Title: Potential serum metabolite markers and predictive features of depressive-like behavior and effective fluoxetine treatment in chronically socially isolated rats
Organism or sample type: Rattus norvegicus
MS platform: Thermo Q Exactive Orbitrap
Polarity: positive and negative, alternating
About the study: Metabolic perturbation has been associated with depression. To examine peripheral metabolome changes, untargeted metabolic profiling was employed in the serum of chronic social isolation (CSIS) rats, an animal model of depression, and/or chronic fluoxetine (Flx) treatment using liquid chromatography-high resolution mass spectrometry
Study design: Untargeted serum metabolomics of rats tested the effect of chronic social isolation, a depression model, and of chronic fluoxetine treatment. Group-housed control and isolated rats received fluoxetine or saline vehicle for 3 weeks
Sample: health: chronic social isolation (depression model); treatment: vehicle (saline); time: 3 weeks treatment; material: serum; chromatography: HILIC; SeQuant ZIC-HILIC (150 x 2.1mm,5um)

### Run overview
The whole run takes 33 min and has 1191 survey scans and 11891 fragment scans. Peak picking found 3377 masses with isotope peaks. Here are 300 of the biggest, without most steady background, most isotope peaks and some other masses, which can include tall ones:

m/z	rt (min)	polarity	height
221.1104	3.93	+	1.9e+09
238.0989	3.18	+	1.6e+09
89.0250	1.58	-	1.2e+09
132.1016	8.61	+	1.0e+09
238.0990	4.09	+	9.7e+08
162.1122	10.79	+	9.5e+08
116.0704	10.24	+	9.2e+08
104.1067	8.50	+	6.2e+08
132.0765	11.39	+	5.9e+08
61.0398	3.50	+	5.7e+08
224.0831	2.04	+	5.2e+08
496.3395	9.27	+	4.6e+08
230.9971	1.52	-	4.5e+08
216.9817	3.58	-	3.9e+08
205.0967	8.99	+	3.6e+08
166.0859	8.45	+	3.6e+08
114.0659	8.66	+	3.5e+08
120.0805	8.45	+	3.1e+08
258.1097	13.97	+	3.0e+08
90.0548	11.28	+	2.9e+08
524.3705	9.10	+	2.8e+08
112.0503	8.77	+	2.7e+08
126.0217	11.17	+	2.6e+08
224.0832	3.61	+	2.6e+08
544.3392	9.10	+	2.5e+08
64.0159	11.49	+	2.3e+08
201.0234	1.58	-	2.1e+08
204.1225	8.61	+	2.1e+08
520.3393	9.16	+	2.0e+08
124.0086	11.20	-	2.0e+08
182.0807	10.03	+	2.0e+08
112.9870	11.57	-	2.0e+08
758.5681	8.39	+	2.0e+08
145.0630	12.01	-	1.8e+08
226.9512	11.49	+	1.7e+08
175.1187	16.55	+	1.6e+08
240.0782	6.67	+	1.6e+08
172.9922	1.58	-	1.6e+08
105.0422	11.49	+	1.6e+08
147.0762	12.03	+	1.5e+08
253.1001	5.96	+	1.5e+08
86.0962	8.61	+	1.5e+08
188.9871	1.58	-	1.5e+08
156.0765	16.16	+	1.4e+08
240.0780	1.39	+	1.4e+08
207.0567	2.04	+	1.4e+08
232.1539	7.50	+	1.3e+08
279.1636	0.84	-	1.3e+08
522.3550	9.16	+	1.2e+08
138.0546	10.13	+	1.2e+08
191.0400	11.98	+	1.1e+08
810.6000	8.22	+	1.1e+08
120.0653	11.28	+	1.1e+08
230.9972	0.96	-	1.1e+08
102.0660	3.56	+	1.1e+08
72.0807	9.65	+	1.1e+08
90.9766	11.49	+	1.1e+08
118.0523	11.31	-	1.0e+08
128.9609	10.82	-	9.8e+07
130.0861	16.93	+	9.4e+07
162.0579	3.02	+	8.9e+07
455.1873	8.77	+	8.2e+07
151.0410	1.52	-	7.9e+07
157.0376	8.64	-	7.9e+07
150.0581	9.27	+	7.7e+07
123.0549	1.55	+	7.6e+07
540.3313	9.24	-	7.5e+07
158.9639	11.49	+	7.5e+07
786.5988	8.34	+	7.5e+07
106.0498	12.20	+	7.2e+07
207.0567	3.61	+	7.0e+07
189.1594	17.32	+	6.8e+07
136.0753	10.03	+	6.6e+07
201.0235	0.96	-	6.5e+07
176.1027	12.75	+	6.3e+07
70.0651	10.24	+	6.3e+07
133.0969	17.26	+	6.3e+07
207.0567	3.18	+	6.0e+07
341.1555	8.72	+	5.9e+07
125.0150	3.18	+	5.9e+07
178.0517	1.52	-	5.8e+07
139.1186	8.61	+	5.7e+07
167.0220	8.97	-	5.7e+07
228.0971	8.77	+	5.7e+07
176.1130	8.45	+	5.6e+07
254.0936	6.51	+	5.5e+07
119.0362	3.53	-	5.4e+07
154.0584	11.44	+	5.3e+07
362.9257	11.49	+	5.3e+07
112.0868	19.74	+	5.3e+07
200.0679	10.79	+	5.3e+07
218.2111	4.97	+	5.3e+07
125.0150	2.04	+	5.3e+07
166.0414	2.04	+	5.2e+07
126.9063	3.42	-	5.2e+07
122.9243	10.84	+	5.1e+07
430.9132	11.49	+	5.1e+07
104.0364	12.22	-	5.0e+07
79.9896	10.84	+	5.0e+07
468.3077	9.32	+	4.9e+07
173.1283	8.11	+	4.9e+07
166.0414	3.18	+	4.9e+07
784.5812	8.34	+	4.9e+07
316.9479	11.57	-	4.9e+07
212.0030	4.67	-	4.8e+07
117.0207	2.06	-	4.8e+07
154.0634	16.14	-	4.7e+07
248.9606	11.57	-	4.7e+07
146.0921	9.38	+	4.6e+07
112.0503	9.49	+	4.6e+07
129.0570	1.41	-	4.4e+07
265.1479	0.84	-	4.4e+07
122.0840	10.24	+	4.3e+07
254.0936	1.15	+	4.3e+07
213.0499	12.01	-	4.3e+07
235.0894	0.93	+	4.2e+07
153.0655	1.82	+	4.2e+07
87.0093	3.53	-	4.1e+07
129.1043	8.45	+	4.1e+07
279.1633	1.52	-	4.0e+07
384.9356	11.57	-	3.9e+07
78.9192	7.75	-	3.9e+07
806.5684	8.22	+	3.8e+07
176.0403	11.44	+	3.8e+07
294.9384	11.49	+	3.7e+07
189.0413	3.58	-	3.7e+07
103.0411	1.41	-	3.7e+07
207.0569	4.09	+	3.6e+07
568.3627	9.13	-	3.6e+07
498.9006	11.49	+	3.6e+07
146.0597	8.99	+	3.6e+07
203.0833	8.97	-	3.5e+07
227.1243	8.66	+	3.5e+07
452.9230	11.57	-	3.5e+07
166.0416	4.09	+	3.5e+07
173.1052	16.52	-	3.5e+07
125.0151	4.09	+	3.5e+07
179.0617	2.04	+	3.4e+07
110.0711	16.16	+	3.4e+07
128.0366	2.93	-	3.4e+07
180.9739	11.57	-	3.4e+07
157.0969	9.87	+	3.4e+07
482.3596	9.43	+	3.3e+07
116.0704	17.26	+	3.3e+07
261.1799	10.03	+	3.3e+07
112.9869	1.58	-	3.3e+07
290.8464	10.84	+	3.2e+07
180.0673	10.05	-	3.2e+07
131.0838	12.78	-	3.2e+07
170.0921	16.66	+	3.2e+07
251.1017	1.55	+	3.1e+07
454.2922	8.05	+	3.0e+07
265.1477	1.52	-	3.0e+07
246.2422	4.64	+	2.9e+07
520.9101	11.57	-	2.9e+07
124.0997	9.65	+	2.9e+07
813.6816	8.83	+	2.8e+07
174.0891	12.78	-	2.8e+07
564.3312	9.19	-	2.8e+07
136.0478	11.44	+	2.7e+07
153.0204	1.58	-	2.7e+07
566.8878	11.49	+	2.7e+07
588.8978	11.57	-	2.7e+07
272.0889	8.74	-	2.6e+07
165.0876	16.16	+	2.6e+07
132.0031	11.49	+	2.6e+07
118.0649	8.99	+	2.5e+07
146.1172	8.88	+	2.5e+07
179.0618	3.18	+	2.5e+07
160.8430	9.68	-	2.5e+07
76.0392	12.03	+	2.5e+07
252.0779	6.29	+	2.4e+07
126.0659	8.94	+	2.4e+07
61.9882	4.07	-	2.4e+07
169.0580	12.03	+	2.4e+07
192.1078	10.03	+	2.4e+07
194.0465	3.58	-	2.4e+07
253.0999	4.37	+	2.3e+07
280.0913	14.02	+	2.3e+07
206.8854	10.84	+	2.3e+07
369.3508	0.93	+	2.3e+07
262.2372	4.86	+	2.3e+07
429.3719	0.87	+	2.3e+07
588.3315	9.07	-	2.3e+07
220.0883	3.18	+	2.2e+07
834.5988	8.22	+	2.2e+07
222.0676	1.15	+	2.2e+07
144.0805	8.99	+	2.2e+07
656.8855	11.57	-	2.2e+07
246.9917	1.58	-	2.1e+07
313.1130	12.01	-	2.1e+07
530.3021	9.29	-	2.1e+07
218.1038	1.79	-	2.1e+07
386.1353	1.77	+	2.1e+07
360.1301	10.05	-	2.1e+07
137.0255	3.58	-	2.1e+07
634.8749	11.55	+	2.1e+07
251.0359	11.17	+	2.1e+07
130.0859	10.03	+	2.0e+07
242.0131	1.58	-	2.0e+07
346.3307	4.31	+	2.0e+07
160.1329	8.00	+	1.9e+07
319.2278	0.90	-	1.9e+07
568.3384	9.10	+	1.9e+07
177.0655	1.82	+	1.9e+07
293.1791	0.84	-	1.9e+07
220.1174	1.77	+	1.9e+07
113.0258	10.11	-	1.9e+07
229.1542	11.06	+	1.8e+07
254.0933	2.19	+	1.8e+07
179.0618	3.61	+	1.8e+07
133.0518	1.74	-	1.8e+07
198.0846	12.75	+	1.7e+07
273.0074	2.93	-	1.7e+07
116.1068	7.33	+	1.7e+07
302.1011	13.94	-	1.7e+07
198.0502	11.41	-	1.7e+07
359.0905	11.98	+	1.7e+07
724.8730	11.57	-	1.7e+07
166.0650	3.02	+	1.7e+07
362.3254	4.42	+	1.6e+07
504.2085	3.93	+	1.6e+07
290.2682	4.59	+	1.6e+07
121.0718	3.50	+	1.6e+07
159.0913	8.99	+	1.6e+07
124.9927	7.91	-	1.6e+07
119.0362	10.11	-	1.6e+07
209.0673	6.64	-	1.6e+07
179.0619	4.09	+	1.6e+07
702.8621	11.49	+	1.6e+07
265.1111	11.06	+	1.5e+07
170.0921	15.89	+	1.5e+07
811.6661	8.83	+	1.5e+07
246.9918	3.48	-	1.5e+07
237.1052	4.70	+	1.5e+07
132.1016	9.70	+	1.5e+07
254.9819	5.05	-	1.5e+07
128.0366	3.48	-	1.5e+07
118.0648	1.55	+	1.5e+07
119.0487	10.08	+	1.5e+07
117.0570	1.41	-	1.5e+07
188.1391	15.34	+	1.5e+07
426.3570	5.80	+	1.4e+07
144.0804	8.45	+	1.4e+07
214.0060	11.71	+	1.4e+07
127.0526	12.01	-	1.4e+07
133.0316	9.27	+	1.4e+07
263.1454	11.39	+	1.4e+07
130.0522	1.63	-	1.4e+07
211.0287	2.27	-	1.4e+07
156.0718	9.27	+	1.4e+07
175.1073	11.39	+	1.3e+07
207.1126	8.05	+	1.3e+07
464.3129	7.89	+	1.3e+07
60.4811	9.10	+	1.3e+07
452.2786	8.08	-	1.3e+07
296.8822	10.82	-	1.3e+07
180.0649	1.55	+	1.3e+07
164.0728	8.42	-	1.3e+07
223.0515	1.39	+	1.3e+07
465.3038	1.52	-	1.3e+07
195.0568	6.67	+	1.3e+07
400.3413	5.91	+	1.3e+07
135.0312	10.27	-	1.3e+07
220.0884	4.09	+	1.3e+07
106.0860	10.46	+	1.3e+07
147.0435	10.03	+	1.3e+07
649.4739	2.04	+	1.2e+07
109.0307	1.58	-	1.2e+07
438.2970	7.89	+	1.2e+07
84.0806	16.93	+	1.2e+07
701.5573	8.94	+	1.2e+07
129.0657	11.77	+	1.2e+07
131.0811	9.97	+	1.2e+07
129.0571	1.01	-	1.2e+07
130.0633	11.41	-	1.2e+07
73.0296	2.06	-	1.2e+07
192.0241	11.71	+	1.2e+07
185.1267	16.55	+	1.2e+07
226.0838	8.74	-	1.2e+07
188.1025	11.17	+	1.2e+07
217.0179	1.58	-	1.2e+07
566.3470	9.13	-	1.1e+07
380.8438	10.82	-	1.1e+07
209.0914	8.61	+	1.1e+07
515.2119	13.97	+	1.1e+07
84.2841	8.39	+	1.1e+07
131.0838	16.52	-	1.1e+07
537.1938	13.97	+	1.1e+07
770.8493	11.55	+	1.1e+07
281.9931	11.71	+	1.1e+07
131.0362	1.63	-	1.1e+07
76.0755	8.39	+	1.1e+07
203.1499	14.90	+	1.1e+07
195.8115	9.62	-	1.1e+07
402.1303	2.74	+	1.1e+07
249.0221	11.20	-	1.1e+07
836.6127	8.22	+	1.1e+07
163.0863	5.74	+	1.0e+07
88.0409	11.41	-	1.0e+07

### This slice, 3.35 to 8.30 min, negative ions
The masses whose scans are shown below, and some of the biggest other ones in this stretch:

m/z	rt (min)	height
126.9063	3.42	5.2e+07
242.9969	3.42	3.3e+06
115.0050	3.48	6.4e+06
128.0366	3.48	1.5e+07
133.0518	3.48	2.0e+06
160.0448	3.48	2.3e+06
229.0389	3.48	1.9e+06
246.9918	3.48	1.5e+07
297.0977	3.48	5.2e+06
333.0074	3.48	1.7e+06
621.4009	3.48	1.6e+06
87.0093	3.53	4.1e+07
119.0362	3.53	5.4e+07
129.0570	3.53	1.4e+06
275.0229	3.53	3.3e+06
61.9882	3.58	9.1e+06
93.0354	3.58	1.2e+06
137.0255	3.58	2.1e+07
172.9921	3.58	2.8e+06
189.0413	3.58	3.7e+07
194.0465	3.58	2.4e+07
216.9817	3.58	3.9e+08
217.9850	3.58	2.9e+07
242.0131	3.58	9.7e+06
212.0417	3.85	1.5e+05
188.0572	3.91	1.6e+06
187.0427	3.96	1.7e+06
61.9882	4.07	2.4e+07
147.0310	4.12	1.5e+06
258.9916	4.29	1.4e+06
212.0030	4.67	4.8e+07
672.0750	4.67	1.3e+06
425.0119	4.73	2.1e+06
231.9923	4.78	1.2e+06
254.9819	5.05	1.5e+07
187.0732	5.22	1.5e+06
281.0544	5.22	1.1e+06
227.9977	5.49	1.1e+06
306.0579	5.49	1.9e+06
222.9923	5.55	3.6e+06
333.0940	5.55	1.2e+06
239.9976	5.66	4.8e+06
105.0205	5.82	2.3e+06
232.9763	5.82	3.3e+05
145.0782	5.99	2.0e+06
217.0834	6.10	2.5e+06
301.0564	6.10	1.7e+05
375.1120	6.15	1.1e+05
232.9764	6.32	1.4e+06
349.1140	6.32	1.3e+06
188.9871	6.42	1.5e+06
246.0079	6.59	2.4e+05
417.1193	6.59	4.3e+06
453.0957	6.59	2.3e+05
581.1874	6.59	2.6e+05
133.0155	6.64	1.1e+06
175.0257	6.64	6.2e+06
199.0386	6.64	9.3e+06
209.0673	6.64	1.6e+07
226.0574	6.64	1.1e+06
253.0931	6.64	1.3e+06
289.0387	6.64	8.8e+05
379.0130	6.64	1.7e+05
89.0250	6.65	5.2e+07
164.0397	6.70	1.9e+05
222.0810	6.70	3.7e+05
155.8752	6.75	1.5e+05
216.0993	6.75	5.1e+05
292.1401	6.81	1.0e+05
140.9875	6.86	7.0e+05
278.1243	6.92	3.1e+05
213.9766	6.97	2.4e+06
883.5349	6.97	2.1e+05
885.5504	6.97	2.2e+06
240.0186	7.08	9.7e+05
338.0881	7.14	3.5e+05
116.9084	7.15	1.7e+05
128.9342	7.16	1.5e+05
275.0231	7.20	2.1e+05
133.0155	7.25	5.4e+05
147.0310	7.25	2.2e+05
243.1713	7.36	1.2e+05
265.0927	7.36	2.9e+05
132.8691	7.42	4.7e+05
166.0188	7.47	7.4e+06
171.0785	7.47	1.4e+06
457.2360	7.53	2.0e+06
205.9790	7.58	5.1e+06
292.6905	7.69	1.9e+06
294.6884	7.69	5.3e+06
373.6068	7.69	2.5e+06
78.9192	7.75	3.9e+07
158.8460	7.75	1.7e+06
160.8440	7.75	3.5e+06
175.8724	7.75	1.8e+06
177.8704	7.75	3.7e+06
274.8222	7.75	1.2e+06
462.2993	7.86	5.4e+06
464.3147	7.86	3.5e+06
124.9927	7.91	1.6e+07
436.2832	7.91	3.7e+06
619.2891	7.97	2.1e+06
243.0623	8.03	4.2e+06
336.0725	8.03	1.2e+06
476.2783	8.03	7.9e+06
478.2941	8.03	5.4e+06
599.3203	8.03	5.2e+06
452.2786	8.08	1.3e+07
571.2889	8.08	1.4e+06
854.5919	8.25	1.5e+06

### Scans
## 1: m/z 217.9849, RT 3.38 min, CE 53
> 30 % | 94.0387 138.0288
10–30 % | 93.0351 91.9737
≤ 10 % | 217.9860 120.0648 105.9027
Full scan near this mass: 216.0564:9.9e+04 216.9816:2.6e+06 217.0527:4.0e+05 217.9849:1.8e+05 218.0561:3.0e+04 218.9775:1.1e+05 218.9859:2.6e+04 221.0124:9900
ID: Ion formula probably C7H5O6S-. What was isolated is the M+1 isotope of that ion.

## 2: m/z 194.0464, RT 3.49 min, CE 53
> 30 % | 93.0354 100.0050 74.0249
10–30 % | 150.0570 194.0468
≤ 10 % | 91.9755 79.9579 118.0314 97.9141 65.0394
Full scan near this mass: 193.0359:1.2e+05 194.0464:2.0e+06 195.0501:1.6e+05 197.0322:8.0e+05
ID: The ion is C9H8NO4-. Confidence 1.00.
Annotated peaks:
- 74.0249 C2H4NO2-
- 93.0354 C6H5O-
- 100.0050 C3H2NO3-
- 150.0570 C8H8NO2-
- 194.0468 precursor

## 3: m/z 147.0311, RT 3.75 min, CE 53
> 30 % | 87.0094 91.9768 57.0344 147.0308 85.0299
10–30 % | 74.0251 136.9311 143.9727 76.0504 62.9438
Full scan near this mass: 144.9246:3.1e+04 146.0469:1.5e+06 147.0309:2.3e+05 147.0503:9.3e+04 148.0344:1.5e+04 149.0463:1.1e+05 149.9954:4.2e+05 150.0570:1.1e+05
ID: Neutral losses: C2H4O2 to 87.0094.

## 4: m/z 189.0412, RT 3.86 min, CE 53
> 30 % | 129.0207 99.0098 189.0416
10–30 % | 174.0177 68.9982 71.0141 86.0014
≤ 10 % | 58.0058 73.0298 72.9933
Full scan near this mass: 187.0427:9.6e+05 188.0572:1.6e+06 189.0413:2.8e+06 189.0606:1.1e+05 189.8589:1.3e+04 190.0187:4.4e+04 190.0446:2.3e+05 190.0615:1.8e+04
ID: The ion is C7H9O6-. Confidence 0.91.
Annotated peaks:
- 68.9982 C3HO2-
- 71.0141 C3H3O2-
- 72.9933 C2HO3-
- 73.0298 C3H5O2-
- 99.0098 C4H3O3-
- 129.0207 C5H5O4-
- 174.0177 C6H6O6-•
- 189.0416 precursor

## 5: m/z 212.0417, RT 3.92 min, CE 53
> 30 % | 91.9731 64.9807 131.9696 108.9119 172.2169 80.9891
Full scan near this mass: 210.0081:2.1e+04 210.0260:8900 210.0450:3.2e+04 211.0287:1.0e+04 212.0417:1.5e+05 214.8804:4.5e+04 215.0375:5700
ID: Likely inorganic or metal-containing ion. Confidence 0.65.

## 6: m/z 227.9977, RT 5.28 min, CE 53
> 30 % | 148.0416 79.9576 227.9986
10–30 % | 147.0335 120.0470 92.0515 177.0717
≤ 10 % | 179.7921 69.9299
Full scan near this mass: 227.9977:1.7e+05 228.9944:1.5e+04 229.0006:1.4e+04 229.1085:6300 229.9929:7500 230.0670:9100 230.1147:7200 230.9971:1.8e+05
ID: The ion is C8H6NO5S-. Confidence 0.90.
Annotated peaks:
- 92.0515 C6H6N-
- 147.0335 C8H5NO2-•
- 148.0416 C8H6NO2-
- 227.9986 precursor

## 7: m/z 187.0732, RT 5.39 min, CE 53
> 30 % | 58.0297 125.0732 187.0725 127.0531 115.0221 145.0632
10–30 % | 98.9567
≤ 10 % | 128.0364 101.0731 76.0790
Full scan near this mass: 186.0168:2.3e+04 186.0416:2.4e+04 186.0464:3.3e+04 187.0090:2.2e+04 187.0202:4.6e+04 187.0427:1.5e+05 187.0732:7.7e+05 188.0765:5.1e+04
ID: The ion is C7H11N2O4-. Confidence 0.92.
Annotated peaks:
- 58.0297 C2H4NO-
- 101.0731 C4H9N2O-
- 125.0732 C6H9N2O-
- 128.0364 C5H6NO3-
- 145.0632 C5H9N2O3-
- 187.0725 precursor

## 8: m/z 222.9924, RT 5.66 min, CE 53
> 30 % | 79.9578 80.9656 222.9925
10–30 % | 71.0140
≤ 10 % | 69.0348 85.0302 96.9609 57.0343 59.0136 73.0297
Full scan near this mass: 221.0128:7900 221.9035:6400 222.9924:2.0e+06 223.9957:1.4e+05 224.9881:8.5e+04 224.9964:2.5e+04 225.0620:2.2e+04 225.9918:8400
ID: C6H7O7S-; most likely C6H8O7S as [M-H]-. No structure assigned. Confidence 0.99.
Annotated peaks:
- 57.0343 C3H5O-
- 59.0136 C2H3O2-
- 69.0348 C4H5O-
- 71.0140 C3H3O2-
- 73.0297 C3H5O2-
- 80.9656 HO3S-
- 85.0302 C4H5O2-
- 96.9609 HO4S-
- 222.9925 precursor

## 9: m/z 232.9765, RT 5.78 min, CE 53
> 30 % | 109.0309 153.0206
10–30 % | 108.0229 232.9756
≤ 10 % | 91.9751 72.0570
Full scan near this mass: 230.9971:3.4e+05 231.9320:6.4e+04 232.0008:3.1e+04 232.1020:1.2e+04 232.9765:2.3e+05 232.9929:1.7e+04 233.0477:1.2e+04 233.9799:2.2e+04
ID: The ion is C7H5O7S-. Confidence 0.96.
Annotated peaks:
- 108.0229 C6H4O2-•
- 109.0309 C6H5O2-
- 153.0206 C7H5O4-
- 232.9756 precursor

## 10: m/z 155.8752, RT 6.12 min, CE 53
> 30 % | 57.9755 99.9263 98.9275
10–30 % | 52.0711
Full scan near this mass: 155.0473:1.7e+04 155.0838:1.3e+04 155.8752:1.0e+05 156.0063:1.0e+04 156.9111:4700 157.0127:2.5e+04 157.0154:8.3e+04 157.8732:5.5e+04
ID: Likely inorganic or metal-containing ion. Confidence 0.65.

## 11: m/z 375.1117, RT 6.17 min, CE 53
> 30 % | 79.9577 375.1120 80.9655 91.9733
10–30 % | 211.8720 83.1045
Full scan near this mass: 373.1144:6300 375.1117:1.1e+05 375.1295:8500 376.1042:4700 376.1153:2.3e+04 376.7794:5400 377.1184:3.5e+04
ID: Candidate ion formulas, none certain: C16H23O8S- 0.16.

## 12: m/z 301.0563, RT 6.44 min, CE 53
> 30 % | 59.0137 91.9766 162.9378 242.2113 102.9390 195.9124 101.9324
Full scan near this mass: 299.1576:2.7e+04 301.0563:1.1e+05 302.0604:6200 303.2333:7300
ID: Likely inorganic or metal-containing ion. Confidence 0.65.

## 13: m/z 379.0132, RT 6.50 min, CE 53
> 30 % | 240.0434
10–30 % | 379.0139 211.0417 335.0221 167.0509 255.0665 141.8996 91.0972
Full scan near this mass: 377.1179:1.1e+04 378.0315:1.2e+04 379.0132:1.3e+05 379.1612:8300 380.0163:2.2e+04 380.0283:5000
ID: C16H11O9S-; most likely C16H12O9S as [M-H]-. No structure assigned. Confidence 0.78.
Annotated peaks:
- 167.0509 C12H7O-
- 211.0417 C13H7O3-
- 240.0434 C14H8O4-•
- 255.0665 C15H11O4-
- 379.0139 precursor

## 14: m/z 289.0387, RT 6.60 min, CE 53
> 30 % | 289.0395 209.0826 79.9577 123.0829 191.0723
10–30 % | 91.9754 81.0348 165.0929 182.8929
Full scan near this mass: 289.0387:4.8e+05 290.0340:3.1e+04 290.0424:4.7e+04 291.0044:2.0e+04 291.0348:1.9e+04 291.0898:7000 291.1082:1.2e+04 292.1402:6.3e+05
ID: C11H13O7S-; most likely C11H14O7S as [M-H]-. No structure assigned. Confidence 0.80.
Annotated peaks:
- 81.0348 C5H5O-
- 123.0829 C8H11O-
- 165.0929 C10H13O2-
- 191.0723 C11H11O3-
- 209.0826 C11H13O4-
- 289.0395 precursor

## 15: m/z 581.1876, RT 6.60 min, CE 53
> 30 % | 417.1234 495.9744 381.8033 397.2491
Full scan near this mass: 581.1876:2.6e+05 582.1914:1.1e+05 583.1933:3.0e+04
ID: Ion formula probably C27H33O14-. This scan alone may not settle the call. Much of the strong signal is not assigned to this ion.

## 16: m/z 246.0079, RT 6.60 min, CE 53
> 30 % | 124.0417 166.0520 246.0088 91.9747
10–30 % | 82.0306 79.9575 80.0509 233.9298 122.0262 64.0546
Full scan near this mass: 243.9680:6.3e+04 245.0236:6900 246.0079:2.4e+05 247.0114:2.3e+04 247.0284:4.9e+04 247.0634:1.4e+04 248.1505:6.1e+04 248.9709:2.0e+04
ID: Ion formula probably C8H8NO6S-. Confidence 0.81.
Possible structures for C8H9NO6S [M-H]- (probability):
- CC(=O)Nc1cc(O)cc(OS(=O)(=O)O)c1 (in silico) (0.20)
- none of these (0.80)
Annotated peaks:
- 80.0509 C5H6N-
- 82.0306 C4H4NO-
- 124.0417 C6H6NO2-
- 166.0520 C8H8NO3-
- 246.0088 precursor

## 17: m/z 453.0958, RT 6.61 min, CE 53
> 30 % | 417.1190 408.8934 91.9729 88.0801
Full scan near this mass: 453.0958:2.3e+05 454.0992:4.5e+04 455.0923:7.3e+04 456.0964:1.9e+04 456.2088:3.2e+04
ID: Ion formula probably C21H22ClO9-. This ion alone may not settle the call. Much of the strong signal is not assigned to this ion.

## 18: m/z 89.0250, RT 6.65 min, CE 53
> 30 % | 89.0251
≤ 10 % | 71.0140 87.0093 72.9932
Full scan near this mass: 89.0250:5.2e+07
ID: C3H5O3-; most likely C3H6O3 as [M-H]-. No structure assigned. Confidence 0.84.
Possible structures for C3H6O3 [M-H]- (probability):
- Lactic acid, CC(O)C(=O)O (0.12)
- 1,1-dihydroxypropan-2-one, CC(=O)C(O)O (0.08)
- Dihydroxyacetone, O=C(CO)CO (0.06)
- prop-2-ene-1,1,2-triol, C=C(O)C(O)O (0.05)
- 3,3-dihydroxypropanal, O=CCC(O)O (0.04)
- none of these (0.65)
Annotated peaks:
- 71.0140 C3H3O2-
- 72.9932 C2HO3-
- 89.0251 precursor

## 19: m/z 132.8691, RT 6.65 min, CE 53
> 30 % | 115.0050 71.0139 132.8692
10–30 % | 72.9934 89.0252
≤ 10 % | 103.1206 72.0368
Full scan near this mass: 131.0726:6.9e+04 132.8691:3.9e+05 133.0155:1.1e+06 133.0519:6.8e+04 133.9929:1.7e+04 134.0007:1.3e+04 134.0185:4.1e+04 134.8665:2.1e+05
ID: Unknown. The spectrum may be mixed.

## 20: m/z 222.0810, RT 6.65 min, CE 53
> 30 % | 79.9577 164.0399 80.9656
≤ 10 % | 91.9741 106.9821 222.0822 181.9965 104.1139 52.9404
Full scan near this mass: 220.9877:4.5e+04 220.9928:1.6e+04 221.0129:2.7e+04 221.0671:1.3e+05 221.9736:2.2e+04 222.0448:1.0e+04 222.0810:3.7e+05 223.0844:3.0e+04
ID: Reads as calcium adduct ion (CaC10H16NO2-). Confidence 0.73.

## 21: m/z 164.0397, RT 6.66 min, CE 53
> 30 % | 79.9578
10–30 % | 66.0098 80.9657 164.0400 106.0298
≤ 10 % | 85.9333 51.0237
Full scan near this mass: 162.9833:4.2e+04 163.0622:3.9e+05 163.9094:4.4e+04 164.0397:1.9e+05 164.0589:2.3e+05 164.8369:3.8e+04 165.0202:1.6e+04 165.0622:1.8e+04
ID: Ion formula probably C5H10NO3S-. Confidence 0.70. The spectrum may be mixed.
Annotated peaks:
- 51.0237 C4H3-
- 80.9657 HO3S-
- 164.0400 precursor

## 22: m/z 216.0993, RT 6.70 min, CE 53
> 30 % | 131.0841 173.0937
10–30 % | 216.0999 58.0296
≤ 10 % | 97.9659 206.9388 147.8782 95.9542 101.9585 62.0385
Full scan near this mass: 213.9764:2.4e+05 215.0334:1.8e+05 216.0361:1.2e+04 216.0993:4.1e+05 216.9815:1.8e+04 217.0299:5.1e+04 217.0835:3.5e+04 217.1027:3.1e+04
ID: The ion is C8H14N3O4-.

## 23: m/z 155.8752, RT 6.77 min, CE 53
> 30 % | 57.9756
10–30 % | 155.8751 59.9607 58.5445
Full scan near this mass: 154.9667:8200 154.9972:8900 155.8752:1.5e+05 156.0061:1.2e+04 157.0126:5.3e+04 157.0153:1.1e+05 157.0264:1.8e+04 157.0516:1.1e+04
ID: Likely inorganic or metal-containing ion. This scan alone may not settle the call. Confidence 0.78.

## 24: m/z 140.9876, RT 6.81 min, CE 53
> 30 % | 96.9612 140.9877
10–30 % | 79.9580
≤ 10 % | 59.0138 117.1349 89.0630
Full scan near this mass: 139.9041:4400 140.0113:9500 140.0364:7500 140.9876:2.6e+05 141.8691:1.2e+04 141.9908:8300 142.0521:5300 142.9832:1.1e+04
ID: Likely inorganic or metal-containing ion. Confidence 0.80.

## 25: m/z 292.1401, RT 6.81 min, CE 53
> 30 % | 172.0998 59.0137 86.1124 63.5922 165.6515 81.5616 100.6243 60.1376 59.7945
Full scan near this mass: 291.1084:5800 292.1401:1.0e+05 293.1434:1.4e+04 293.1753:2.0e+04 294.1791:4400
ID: Ion formula probably C12H22NO7-. This scan alone may not settle the call. Much of the strong signal is not assigned to this ion.

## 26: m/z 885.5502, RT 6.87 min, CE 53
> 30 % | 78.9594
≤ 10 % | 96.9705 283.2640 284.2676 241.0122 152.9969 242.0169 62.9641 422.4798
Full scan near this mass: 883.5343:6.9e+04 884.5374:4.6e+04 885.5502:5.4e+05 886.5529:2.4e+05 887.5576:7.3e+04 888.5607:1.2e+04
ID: Probably PI 38:4, C47H83O13P, as [M-H]-. Confidence 0.82.
Annotated peaks:
- 78.9594 O3P-
- 96.9705 H2O4P-
- 241.0122 C6H10O8P-

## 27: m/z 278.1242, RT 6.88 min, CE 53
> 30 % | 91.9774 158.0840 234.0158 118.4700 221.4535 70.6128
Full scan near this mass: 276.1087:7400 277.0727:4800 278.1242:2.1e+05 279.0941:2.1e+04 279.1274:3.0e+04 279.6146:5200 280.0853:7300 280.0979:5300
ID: Ion formula probably C11H20NO7-. This scan alone may not settle the call. Much of the strong signal is not assigned to this ion.

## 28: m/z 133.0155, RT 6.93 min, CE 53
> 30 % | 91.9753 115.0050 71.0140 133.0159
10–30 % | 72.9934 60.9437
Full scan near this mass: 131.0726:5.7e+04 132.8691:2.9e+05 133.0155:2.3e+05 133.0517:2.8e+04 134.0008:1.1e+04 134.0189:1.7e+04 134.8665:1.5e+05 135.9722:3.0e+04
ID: Neutral losses: H2O to 115.0050. The spectrum may be mixed.

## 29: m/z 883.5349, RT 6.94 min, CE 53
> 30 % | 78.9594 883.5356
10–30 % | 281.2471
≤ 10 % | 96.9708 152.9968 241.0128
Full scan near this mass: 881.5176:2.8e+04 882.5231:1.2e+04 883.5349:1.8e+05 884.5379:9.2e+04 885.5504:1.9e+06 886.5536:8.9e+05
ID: Tentatively the lipid PI 38:5 (C47H81O13P, [M-H]-). Confidence 0.66.
Annotated peaks:
- 78.9594 O3P-
- 96.9708 H2O4P-
- 152.9968 C3H6O5P-
- 883.5356 precursor

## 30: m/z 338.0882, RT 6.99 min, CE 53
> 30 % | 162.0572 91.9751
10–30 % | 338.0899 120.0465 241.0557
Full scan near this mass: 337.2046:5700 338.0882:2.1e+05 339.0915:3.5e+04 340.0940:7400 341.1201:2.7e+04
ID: C15H16NO8-; most likely C15H17NO8 as [M-H]-. No structure assigned. This scan alone may not settle the call. Confidence 0.71.
Annotated peaks:
- 120.0465 C7H6NO-
- 162.0572 C9H8NO2-
- 338.0899 precursor

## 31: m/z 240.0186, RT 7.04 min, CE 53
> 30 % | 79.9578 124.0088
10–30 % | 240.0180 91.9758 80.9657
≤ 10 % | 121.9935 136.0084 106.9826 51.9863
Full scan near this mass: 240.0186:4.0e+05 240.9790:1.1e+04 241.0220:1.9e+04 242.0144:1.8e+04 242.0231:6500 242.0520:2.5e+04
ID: Ion formula probably C6H10NO7S-. Confidence 0.50.
Possible structures for C6H11NO7S [M-H]- (probability):
- COC(=O)C(O)C(=O)NCCS(=O)(=O)O (in silico) (0.14)
- none of these (0.86)
Annotated peaks:
- 80.9657 HO3S-
- 124.0088 C2H6NO3S-
- 136.0084 C3H6NO3S-
- 240.0180 precursor

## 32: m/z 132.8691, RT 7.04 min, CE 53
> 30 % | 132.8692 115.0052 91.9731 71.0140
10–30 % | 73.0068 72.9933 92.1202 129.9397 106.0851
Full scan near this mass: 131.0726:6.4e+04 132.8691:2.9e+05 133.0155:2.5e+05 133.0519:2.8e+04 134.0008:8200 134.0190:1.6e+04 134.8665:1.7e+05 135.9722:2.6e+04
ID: No confident match or formula.

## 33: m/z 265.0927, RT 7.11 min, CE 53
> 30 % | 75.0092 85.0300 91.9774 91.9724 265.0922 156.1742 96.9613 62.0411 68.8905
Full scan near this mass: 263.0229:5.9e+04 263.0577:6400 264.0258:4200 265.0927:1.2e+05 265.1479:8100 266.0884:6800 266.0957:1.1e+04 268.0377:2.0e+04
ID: Ion formula probably C10H17O8-. Much of the strong signal is not assigned to this ion.

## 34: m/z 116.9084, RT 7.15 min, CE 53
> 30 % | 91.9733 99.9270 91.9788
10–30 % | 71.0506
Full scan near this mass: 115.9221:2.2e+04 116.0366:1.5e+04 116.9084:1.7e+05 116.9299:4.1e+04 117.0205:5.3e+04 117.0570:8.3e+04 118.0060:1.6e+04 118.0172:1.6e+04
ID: Likely inorganic or metal-containing ion. Confidence 0.80. The spectrum may be mixed.

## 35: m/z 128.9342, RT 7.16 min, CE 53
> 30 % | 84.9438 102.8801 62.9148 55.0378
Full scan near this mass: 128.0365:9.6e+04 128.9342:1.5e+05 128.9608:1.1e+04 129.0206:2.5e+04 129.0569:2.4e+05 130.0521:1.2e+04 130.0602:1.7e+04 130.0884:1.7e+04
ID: Likely inorganic or metal-containing ion. Confidence 0.65. The spectrum may be mixed.

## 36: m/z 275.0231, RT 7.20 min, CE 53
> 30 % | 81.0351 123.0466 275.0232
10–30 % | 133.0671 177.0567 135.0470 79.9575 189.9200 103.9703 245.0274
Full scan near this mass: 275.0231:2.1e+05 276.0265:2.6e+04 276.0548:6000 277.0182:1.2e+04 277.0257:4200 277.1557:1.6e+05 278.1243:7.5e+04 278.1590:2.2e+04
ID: Unknown.

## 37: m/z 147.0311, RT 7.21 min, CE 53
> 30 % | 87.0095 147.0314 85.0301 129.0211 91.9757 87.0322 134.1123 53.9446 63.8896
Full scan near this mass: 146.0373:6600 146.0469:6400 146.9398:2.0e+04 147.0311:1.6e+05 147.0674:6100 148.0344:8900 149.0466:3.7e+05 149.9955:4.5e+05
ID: The ion is C5H7O5-.

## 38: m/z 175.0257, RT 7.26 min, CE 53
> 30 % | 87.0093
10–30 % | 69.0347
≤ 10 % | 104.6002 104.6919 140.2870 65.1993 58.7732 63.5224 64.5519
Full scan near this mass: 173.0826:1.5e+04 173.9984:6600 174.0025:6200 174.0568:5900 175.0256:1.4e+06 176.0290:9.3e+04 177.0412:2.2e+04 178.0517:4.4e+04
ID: Ion formula probably C6H7O6-. Confidence 0.86.
Annotated peaks:
- 69.0347 C4H5O-
- 87.0093 C3H3O3-

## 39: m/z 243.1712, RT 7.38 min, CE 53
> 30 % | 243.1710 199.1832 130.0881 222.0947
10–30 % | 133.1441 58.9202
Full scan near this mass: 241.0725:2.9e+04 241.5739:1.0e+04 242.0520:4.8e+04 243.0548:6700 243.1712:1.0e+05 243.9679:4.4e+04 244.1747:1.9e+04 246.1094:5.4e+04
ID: Ion formula probably C12H23N2O3-.

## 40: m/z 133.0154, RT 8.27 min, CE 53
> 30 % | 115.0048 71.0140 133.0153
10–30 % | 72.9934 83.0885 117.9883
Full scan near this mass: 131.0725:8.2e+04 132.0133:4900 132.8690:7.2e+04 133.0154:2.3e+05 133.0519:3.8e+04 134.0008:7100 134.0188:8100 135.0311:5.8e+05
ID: Neutral losses: H2O to 115.0048.

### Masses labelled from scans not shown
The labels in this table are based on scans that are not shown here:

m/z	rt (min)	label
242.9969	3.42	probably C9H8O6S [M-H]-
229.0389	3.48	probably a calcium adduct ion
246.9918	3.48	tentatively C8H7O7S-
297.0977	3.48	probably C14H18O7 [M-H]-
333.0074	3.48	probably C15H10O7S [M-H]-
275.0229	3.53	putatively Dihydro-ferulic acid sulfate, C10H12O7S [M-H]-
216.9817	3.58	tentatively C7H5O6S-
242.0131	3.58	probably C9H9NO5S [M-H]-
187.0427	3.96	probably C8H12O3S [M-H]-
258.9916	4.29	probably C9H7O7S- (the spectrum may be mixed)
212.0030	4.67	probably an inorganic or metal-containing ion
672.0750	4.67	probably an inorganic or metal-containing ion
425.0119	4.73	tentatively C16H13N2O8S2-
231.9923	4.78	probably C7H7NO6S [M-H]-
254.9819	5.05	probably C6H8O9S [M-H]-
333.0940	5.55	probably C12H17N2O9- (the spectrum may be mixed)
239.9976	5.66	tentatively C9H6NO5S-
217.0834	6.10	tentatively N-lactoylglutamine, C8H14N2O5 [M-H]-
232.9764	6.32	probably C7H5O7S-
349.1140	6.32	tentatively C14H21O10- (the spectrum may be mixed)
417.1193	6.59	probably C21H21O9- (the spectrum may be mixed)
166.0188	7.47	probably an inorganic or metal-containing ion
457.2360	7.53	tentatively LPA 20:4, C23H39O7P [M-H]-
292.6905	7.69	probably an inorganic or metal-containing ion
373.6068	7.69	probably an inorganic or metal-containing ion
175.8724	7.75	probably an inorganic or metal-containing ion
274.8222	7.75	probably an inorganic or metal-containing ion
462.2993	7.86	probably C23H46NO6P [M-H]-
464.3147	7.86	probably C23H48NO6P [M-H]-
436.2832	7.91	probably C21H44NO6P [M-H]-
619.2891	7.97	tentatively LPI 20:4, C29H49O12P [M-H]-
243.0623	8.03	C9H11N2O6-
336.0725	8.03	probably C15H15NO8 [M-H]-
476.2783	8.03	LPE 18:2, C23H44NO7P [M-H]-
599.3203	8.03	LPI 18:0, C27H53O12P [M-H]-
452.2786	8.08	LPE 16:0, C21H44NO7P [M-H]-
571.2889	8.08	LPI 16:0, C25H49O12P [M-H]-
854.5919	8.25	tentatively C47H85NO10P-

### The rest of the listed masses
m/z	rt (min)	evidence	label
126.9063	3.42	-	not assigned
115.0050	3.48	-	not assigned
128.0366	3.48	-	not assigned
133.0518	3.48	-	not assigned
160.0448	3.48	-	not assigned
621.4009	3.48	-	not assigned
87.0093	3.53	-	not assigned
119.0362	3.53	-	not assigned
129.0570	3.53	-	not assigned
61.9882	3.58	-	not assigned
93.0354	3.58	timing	probably an in-source fragment of the molecule that gives 194.0465 (C9H8NO4-)
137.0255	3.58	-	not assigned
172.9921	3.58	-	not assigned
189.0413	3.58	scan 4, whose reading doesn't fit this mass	not assigned
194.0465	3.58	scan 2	C9H8NO4-
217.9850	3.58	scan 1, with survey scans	probably an isotope peak of 216.9817
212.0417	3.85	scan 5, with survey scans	probably an isotope peak of 209.0420
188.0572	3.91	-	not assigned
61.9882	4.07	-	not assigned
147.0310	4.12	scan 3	not assigned
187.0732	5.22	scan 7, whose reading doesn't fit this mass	not assigned
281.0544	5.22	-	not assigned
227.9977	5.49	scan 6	C8H6NO5S-
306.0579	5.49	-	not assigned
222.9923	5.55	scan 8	probably C6H8O7S [M-H]-
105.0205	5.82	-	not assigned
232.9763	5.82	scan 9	C7H5O7S-
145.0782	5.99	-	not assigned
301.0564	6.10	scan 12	probably an inorganic or metal-containing ion
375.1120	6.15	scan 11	not assigned
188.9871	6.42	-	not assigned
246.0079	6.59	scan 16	tentatively C8H8NO6S-
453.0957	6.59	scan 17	tentatively C21H22ClO9- (the spectrum may be mixed)
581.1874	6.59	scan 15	tentatively C27H33O14- (the spectrum may be mixed)
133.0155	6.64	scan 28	not assigned
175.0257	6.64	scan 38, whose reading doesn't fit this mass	not assigned
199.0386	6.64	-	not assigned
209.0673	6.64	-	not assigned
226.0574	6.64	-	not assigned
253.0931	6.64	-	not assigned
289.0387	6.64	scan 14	probably C11H14O7S [M-H]-
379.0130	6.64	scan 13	probably C16H12O9S [M-H]-
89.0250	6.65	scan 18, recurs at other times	probably C3H6O3 [M-H]- (perhaps background, or a peak's tail)
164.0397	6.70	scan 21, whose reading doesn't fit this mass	not assigned
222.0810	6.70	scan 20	probably a calcium adduct ion
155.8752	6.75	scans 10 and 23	probably an inorganic or metal-containing ion
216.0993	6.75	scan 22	probably C8H14N3O4-
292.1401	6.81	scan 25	tentatively C12H22NO7- (the spectrum may be mixed)
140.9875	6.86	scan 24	probably an inorganic or metal-containing ion
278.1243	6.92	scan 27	tentatively C11H20NO7- (the spectrum may be mixed)
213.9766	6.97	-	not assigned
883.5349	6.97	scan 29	tentatively PI 38:5, C47H81O13P [M-H]-
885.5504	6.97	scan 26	likely PI 38:4, C47H83O13P [M-H]-
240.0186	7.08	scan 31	tentatively C6H10NO7S-
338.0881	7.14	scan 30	probably C15H17NO8 [M-H]-
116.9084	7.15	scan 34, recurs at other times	probably an inorganic or metal-containing ion (perhaps background, or a peak's tail)
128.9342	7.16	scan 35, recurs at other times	probably an inorganic or metal-containing ion (perhaps background, or a peak's tail)
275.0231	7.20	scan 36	not assigned
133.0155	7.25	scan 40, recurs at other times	not assigned (perhaps background, or a peak's tail)
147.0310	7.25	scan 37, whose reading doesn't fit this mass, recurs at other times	not assigned (perhaps background, or a peak's tail)
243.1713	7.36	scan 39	tentatively C12H23N2O3-
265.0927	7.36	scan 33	tentatively C10H17O8- (the spectrum may be mixed)
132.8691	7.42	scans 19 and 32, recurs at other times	not assigned (perhaps background, or a peak's tail)
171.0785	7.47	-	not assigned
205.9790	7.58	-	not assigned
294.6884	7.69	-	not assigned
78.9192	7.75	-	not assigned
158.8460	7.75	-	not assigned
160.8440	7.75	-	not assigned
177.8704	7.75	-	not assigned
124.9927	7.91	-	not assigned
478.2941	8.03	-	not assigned